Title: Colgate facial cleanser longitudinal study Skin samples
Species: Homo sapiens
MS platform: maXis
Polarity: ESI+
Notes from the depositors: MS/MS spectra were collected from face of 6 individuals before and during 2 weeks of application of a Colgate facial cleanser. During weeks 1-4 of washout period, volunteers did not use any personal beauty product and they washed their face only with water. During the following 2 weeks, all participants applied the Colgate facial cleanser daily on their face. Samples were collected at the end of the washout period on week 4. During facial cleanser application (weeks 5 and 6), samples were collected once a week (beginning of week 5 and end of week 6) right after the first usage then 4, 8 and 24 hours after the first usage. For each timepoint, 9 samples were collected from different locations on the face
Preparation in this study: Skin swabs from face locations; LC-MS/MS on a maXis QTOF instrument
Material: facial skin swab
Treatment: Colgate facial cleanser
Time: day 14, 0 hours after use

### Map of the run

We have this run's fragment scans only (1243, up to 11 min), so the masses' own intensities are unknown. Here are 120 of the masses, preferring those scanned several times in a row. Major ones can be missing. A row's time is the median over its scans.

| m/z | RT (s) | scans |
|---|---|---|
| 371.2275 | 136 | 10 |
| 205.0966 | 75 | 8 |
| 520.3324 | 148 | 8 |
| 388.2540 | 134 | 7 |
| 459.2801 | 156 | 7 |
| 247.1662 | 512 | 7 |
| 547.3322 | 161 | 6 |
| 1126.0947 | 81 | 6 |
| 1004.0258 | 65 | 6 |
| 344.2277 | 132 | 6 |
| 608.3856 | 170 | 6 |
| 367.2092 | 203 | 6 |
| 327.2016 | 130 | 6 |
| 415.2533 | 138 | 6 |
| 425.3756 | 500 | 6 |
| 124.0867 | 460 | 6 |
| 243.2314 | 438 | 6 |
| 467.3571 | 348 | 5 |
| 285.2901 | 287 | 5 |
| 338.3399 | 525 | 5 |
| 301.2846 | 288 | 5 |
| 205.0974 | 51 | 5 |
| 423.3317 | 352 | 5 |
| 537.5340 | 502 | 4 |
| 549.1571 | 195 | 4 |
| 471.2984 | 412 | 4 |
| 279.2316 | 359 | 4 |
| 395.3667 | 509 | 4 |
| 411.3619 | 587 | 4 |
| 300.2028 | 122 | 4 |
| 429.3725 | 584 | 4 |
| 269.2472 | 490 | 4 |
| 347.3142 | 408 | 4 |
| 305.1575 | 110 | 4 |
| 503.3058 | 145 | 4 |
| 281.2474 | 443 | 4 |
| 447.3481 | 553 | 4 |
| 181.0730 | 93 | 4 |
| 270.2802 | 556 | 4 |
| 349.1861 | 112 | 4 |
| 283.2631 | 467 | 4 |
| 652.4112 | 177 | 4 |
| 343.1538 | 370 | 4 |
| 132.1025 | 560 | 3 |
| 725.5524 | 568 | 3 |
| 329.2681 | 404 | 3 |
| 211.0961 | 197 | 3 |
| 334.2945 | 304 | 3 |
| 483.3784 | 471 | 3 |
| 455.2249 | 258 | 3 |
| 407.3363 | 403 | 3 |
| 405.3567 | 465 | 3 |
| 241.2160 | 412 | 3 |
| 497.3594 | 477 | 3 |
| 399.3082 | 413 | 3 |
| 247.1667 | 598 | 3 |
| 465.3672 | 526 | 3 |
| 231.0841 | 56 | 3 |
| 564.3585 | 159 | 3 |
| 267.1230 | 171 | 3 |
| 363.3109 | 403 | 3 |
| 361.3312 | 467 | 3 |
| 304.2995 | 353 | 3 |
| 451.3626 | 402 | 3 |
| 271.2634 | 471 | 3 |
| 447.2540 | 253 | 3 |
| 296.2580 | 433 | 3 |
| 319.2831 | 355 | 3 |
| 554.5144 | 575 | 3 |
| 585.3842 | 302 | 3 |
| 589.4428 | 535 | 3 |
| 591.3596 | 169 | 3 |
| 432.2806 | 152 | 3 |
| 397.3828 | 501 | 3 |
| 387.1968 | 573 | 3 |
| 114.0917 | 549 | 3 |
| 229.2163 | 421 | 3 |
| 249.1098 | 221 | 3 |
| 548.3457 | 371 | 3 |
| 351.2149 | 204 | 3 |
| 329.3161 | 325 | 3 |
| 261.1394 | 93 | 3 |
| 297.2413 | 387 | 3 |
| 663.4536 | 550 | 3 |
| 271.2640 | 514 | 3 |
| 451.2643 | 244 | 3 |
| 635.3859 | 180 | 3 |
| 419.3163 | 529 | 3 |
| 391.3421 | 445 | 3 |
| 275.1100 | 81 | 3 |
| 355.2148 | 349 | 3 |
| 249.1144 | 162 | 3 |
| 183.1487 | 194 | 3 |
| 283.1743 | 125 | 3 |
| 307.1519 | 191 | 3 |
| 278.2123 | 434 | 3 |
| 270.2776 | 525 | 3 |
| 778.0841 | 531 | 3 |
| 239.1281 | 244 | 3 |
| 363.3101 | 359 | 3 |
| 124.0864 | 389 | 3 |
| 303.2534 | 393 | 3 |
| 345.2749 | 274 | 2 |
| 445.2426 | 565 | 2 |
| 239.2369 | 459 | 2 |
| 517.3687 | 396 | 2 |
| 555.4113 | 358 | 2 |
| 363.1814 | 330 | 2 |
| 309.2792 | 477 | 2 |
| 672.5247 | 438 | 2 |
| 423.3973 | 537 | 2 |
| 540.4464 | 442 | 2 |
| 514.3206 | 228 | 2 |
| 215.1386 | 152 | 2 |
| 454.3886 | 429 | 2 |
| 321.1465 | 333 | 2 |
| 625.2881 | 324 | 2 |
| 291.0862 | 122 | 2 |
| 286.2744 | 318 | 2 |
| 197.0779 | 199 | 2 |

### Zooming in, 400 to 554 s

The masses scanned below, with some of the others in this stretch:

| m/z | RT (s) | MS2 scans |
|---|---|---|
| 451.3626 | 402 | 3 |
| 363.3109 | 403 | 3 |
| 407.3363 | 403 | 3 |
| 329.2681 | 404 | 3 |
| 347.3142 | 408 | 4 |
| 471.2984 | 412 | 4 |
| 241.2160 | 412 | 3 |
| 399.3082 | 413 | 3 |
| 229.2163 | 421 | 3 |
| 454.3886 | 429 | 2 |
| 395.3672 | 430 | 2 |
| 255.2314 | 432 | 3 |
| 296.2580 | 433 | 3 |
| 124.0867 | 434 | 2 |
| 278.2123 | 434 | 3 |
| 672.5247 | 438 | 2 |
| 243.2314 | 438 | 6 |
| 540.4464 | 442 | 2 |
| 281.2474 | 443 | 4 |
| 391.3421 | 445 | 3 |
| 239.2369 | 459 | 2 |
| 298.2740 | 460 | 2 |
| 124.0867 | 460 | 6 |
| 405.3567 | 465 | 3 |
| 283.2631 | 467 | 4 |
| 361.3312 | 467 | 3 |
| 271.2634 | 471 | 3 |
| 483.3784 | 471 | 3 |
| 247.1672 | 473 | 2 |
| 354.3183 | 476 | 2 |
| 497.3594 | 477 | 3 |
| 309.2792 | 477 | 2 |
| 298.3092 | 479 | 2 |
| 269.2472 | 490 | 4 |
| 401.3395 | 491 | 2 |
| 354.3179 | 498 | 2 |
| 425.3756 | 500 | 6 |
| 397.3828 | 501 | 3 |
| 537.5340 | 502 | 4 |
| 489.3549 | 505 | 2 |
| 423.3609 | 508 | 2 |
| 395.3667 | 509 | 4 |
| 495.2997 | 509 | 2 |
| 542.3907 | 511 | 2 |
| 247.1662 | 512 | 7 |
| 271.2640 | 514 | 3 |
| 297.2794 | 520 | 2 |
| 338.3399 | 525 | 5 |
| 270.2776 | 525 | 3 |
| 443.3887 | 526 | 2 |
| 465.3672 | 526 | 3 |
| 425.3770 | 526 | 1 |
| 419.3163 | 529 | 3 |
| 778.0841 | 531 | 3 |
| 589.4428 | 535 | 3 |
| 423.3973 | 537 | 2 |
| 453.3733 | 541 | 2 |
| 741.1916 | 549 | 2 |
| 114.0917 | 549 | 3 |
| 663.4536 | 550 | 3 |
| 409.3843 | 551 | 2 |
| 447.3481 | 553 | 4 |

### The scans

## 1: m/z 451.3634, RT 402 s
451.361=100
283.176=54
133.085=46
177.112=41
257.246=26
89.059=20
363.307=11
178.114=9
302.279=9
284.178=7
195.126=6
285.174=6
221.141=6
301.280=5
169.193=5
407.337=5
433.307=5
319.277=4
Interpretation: Ion C24H51O7+, likely [M+H]+ of C24H50O7; structure open.
Structure candidates for C24H50O7 [M+H]+, most likely first: Hexaethylene glycol monododecyl ether, CCCCCCCCCCCCOCCOCCOCCOCCOCCOCCO (0.46); other (0.54)
Annotated peaks: m/z 257.246 C16H33O2+; m/z 283.176 C12H27O7+; m/z 407.337 C22H47O6+ (C2H4O lost); m/z 451.361 precursor

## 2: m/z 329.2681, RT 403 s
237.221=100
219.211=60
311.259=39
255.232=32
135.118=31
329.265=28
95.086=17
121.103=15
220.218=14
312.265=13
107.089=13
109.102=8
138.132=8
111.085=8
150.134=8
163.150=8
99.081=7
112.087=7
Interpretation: Composition C19H37O4+; not identified further.
Annotated peaks: m/z 95.086 C7H11+; m/z 99.081 C6H11O+; m/z 109.102 C8H13+; m/z 219.211 C16H27+; m/z 237.221 C16H29O+ (C3H8O3 lost); m/z 255.232 C16H31O2+ (C3H6O2 lost); m/z 311.259 C19H35O3+ (H2O lost); m/z 329.265 precursor

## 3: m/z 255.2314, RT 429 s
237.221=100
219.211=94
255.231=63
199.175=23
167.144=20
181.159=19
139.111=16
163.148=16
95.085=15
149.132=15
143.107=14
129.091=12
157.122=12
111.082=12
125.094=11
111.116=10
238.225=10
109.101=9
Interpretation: Composition C16H31O2+; not identified further.
Annotated peaks: m/z 95.085 C7H11+; m/z 109.101 C8H13+; m/z 111.116 C8H15+; m/z 129.091 C7H13O2+; m/z 139.111 C9H15O+; m/z 143.107 C8H15O2+; m/z 157.122 C9H17O2+ (C7H14 lost); m/z 167.144 C11H19O+ (C5H12O lost); m/z 181.159 C12H21O+ (C4H10O lost); m/z 219.211 C16H27+ (2 H2O lost); m/z 237.221 C16H29O+ (H2O lost); m/z 255.231 precursor

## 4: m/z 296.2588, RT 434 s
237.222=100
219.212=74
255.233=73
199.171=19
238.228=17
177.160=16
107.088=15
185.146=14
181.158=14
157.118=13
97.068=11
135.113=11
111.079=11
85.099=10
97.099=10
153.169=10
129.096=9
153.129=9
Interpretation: Composition C18H34NO2+; not identified further. Another ion of the same compound would help confirm this.
Annotated peaks: m/z 111.079 C7H11O+; m/z 181.158 C12H21O+; m/z 199.171 C12H23O2+ (C6H11N lost); m/z 237.222 C16H29O+ (C2H5NO lost); m/z 255.233 C16H31O2+ (C2H3N lost)

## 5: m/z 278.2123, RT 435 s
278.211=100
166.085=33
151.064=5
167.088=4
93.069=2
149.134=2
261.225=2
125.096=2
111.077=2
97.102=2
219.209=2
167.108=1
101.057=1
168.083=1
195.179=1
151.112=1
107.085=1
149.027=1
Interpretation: [M+H]+ of C17H27NO2: 2-Ethylhexyl 4-(dimethylamino)benzoate, CCCCC(CC)COC(=O)c1ccc(N(C)C)cc1. Class: Benzene and substituted derivatives.
Structure candidates for C17H27NO2 [M+H]+, most likely first: 2-Ethylhexyl 4-(dimethylamino)benzoate, CCCCC(CC)COC(=O)c1ccc(N(C)C)cc1 (0.91); other (0.09)
Annotated peaks: m/z 93.069 C7H9+; m/z 125.096 C8H13O+; m/z 166.085 C9H12NO2+ (*OC(=O)c1ccc(N(C)C)cc1); m/z 219.209 C16H27+ (CHNO2 lost); m/z 278.211 precursor

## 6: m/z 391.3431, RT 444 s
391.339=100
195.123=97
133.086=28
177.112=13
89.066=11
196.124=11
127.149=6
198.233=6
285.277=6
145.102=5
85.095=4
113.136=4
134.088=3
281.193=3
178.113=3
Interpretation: Composition C22H47O5+; not identified further. Class: Organooxygen compounds. Possibly formed in the source.
Annotated peaks: m/z 127.149 C9H19+; m/z 145.102 C11H13+; m/z 195.123 C8H19O5+; m/z 285.277 C18H37O2+; m/z 391.339 precursor

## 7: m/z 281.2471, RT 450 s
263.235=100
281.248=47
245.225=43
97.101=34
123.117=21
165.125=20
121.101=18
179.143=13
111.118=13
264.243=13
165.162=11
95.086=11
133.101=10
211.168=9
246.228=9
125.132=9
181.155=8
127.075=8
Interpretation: Composition C18H33O2+; not identified further. Class: Fatty Acyls.
Annotated peaks: m/z 95.086 C7H11+; m/z 97.101 C7H13+; m/z 121.101 C9H13+; m/z 123.117 C9H15+; m/z 125.132 C9H17+; m/z 127.075 C7H11O2+; m/z 133.101 C10H13+; m/z 179.143 C12H19O+; m/z 211.168 C13H23O2+ (C5H10 lost); m/z 245.225 C18H29+ (2 H2O lost); m/z 263.235 C18H31O+ (H2O lost)

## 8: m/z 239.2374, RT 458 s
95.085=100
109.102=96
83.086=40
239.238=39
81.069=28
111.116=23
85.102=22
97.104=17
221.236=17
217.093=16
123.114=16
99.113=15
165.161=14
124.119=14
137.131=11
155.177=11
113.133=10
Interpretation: Composition C16H31O+; not identified further. Class: Fatty Acyls.
Annotated peaks: m/z 81.069 C6H9+; m/z 83.086 C6H11+; m/z 85.102 C6H13+; m/z 95.085 C7H11+; m/z 109.102 C8H13+; m/z 111.116 C8H15+; m/z 113.133 C8H17+; m/z 137.131 C10H17+; m/z 239.238 precursor

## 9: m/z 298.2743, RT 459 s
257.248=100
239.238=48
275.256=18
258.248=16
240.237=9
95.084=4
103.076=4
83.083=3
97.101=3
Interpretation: Composition C18H36NO2+; not identified further.
Annotated peaks: m/z 95.084 C7H11+; m/z 239.238 C16H31O+ (C2H5NO lost); m/z 257.248 C16H33O2+ (C2H3N lost)

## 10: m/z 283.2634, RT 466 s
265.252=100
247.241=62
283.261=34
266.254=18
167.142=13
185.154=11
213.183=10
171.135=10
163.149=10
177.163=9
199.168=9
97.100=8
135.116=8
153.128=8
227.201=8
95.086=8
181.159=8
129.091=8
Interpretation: Composition C18H35O2+; not identified further.
Annotated peaks: m/z 95.086 C7H11+; m/z 97.100 C7H13+; m/z 129.091 C7H13O2+; m/z 135.116 C10H15+; m/z 153.128 C10H17O+; m/z 167.142 C11H19O+; m/z 181.159 C12H21O+; m/z 185.154 C11H21O2+ (C7H14 lost); m/z 199.168 C12H23O2+ (C6H12 lost); m/z 227.201 C14H27O2+ (C4H8 lost); m/z 247.241 C18H31+ (2 H2O lost); m/z 265.252 C18H33O+ (H2O lost); m/z 283.261 precursor

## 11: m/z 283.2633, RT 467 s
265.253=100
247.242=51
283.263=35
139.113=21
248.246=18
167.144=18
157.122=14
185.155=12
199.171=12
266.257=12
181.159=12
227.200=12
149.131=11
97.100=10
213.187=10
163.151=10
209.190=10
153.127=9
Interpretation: Composition C18H35O2+; not identified further.
Annotated peaks: m/z 97.100 C7H13+; m/z 153.127 C10H17O+; m/z 157.122 C9H17O2+; m/z 181.159 C12H21O+; m/z 185.155 C11H21O2+ (C7H14 lost); m/z 209.190 C14H25O+ (C4H10O lost); m/z 227.200 C14H27O2+ (C4H8 lost); m/z 247.242 C18H31+ (2 H2O lost); m/z 265.253 C18H33O+ (H2O lost); m/z 283.263 precursor

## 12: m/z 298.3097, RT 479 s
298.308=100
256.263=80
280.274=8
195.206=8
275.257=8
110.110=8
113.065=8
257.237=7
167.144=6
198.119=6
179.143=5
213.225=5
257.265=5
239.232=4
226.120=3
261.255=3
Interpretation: Ion C19H40NO+, likely [M+H]+ of C19H39NO; structure open.
Structure candidates for C19H39NO [M+H]+, most likely first: Hexadecanoic acid propylamide, CCCCCCCCCCCCCCCC(=O)NCCC (0.08); Palmitoylisopropylamide, CCCCCCCCCCCCCCCC(=O)NC(C)C (0.04); other (0.88)
Annotated peaks: m/z 256.263 C16H34NO+ (C3H6 lost); m/z 298.308 precursor

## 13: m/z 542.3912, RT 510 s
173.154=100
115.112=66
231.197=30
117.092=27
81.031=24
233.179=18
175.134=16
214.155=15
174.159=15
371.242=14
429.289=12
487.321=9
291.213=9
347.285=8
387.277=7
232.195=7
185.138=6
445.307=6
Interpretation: By mass alone: 117.092 C6H13O2+. No formula scored well. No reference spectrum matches.

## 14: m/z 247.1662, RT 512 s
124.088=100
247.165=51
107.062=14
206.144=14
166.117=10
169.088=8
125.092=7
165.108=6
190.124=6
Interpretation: Composition C12H19N6+; not identified further. This scan alone may not settle the call.
Annotated peaks: m/z 124.088 C6H10N3+; m/z 247.165 precursor

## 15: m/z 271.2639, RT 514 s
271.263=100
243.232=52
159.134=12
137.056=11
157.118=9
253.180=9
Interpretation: Ion C17H35O2+, likely [M+H]+ of C17H34O2; structure open. Class: Fatty Acyls.
Structure candidates for C17H34O2 [M+H]+, most likely first: Ethyl pentadecanoate, CCCCCCCCCCCCCCC(=O)OCC (0.44); octyl nonanoate, CCCCCCCCOC(=O)CCCCCCCC (0.04); octyl 7-methyloctanoate, CCCCCCCCOC(=O)CCCCCC(C)C (0.03); other (0.49)
Annotated peaks: m/z 243.232 C15H31O2+ (C2H4 lost); m/z 271.263 precursor

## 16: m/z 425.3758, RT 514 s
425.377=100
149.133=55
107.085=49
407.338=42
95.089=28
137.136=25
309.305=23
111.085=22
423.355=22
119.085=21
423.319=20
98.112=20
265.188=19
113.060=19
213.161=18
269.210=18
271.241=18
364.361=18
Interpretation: Composition C30H49O+; not identified further. This scan alone may not settle the call. Much of the strong signal is not assigned to this ion.

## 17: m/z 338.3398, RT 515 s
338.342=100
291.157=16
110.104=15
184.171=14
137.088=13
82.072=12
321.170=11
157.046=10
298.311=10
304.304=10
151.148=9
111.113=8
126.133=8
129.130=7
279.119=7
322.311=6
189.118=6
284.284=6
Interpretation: Best ion formula, uncertain: C22H44NO+. This scan alone may not settle the call.

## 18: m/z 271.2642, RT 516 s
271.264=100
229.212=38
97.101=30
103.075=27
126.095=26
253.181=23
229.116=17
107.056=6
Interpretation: Best ion formula, uncertain: C17H35O2+.

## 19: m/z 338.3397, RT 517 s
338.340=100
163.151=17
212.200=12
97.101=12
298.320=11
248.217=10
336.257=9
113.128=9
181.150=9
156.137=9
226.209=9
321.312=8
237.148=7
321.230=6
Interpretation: Composition C22H44NO+; not identified further. This scan alone may not settle the call.

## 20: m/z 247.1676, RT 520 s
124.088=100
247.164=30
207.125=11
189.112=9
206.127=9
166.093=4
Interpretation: Best ion formula, uncertain: C12H19N6+. This scan alone may not settle the call.
Annotated peaks: m/z 124.088 C6H10N3+; m/z 189.112 C10H13N4+ (C2H6N2 lost); m/z 247.164 precursor

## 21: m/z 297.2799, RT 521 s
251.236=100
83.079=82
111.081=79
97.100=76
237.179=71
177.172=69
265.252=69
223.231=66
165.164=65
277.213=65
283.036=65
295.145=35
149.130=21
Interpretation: Composition C19H37O2+; not identified further. This scan alone may not settle the call.

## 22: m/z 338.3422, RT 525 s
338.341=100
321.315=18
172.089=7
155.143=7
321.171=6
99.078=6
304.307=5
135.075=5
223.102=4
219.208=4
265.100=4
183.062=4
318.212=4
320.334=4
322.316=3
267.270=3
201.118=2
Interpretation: Best ion formula, uncertain: C22H44NO+.

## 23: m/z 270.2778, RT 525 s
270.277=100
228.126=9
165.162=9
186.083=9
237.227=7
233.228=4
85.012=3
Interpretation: Best ion formula, uncertain: C17H36NO+. This scan alone may not settle the call.

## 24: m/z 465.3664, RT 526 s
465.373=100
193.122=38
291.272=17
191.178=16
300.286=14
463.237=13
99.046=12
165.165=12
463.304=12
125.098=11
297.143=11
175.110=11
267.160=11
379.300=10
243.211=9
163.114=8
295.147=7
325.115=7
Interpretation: Best ion formula, uncertain: C30H50NaO2+. Another ion of the same compound would help confirm this.

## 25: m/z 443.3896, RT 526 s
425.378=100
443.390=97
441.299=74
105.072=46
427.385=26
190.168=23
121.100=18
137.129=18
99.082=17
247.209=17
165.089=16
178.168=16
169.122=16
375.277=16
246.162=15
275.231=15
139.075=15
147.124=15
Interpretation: Composition C30H51O2+; not identified further. This scan alone may not settle the call.

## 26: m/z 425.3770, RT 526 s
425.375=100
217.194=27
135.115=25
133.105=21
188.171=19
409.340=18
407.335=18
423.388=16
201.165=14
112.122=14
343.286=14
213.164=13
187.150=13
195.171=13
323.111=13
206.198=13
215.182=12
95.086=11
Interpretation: Best ion formula, uncertain: C30H49O+. Much of the strong signal is not assigned to this ion.

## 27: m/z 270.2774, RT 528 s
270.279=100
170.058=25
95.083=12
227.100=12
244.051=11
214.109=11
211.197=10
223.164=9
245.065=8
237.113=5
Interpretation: Best ion formula, uncertain: C17H36NO+. This scan alone may not settle the call.

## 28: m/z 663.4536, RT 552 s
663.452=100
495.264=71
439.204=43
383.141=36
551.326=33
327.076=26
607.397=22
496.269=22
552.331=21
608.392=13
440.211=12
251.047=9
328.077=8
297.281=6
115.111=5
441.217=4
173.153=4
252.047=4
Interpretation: [M+H]+ of C42H63O4P. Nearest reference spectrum Tris(2,4-di-tert-butylphenyl)phosphate, CC(C)(C)c1ccc(OP(=O)(Oc2ccc(C(C)(C)C)cc2C(C)(C)C)Oc2ccc(C(C)(C)C)cc2C(C)(C)C)c(C(C)(C)C)c1; the fit is partial, so an isomer is as likely. Belongs to Organic phosphoric acids and derivatives.
Annotated peaks: m/z 327.076 C18H16O4P+; m/z 383.141 C22H24O4P+; m/z 439.204 C26H32O4P+; m/z 495.264 C30H40O4P+; m/z 551.326 C34H48O4P+; m/z 663.452 precursor

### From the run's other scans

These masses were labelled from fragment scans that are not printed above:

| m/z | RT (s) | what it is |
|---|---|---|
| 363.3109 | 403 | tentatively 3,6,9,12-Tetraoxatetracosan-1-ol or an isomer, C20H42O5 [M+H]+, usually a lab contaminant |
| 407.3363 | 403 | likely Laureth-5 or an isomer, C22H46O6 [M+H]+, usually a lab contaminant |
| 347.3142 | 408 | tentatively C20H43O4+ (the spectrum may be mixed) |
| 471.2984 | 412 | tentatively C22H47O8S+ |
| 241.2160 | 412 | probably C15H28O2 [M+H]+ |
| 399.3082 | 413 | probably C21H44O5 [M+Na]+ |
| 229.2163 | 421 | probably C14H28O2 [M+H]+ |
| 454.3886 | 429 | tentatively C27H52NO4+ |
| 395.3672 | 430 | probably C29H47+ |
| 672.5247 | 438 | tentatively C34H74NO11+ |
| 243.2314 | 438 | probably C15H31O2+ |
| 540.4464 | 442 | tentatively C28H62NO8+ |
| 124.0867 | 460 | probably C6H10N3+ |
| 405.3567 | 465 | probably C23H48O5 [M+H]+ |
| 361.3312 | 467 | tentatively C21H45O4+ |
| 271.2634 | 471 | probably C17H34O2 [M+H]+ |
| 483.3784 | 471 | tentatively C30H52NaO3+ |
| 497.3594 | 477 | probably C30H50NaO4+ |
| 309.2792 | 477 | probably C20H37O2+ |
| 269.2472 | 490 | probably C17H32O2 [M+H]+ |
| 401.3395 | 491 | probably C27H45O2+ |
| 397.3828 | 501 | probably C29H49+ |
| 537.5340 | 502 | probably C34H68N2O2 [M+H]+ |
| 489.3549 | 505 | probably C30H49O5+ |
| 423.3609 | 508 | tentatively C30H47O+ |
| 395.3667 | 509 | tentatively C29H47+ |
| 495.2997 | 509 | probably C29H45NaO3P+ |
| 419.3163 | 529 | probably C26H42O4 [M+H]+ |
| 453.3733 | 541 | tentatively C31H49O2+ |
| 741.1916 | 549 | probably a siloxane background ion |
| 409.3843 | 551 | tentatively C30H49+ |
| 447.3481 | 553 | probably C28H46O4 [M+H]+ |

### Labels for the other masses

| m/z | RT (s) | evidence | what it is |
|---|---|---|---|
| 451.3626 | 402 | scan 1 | probably C24H50O7 [M+H]+ |
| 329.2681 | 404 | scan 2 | C19H37O4+ |
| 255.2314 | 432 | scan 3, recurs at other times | C16H31O2+ (perhaps background, or a peak's tail) |
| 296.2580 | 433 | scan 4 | probably C18H34NO2+ |
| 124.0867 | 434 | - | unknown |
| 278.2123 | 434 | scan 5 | 2-Ethylhexyl 4-(dimethylamino)benzoate, C17H27NO2 [M+H]+ |
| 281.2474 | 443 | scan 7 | C18H33O2+ |
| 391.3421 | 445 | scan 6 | C22H47O5+, in a PEG-type series, so probably a contaminant |
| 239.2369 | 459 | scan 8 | C16H31O+ |
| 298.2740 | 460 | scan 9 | C18H36NO2+ |
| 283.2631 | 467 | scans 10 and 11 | C18H35O2+ |
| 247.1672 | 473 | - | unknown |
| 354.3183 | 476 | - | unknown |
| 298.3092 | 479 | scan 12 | probably C19H39NO [M+H]+ |
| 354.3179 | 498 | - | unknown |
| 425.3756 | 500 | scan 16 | probably C30H49O+ (the spectrum may be mixed) |
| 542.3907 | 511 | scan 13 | unknown |
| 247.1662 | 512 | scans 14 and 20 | probably C12H19N6+ |
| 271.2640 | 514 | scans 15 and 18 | probably C17H34O2 [M+H]+ |
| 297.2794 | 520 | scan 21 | probably C19H37O2+ |
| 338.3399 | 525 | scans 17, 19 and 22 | tentatively C22H44NO+ |
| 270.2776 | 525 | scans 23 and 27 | tentatively C17H36NO+ |
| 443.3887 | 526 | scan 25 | probably C30H51O2+ |
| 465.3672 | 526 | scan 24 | tentatively C30H50NaO2+ |
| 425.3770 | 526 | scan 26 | tentatively C30H49O+ (the spectrum may be mixed) |
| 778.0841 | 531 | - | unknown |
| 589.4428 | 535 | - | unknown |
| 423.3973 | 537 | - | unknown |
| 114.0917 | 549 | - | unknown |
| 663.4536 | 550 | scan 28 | tentatively Tris(2,4-di-tert-butylphenyl)phosphate or an isomer, C42H63O4P [M+H]+, usually a lab contaminant |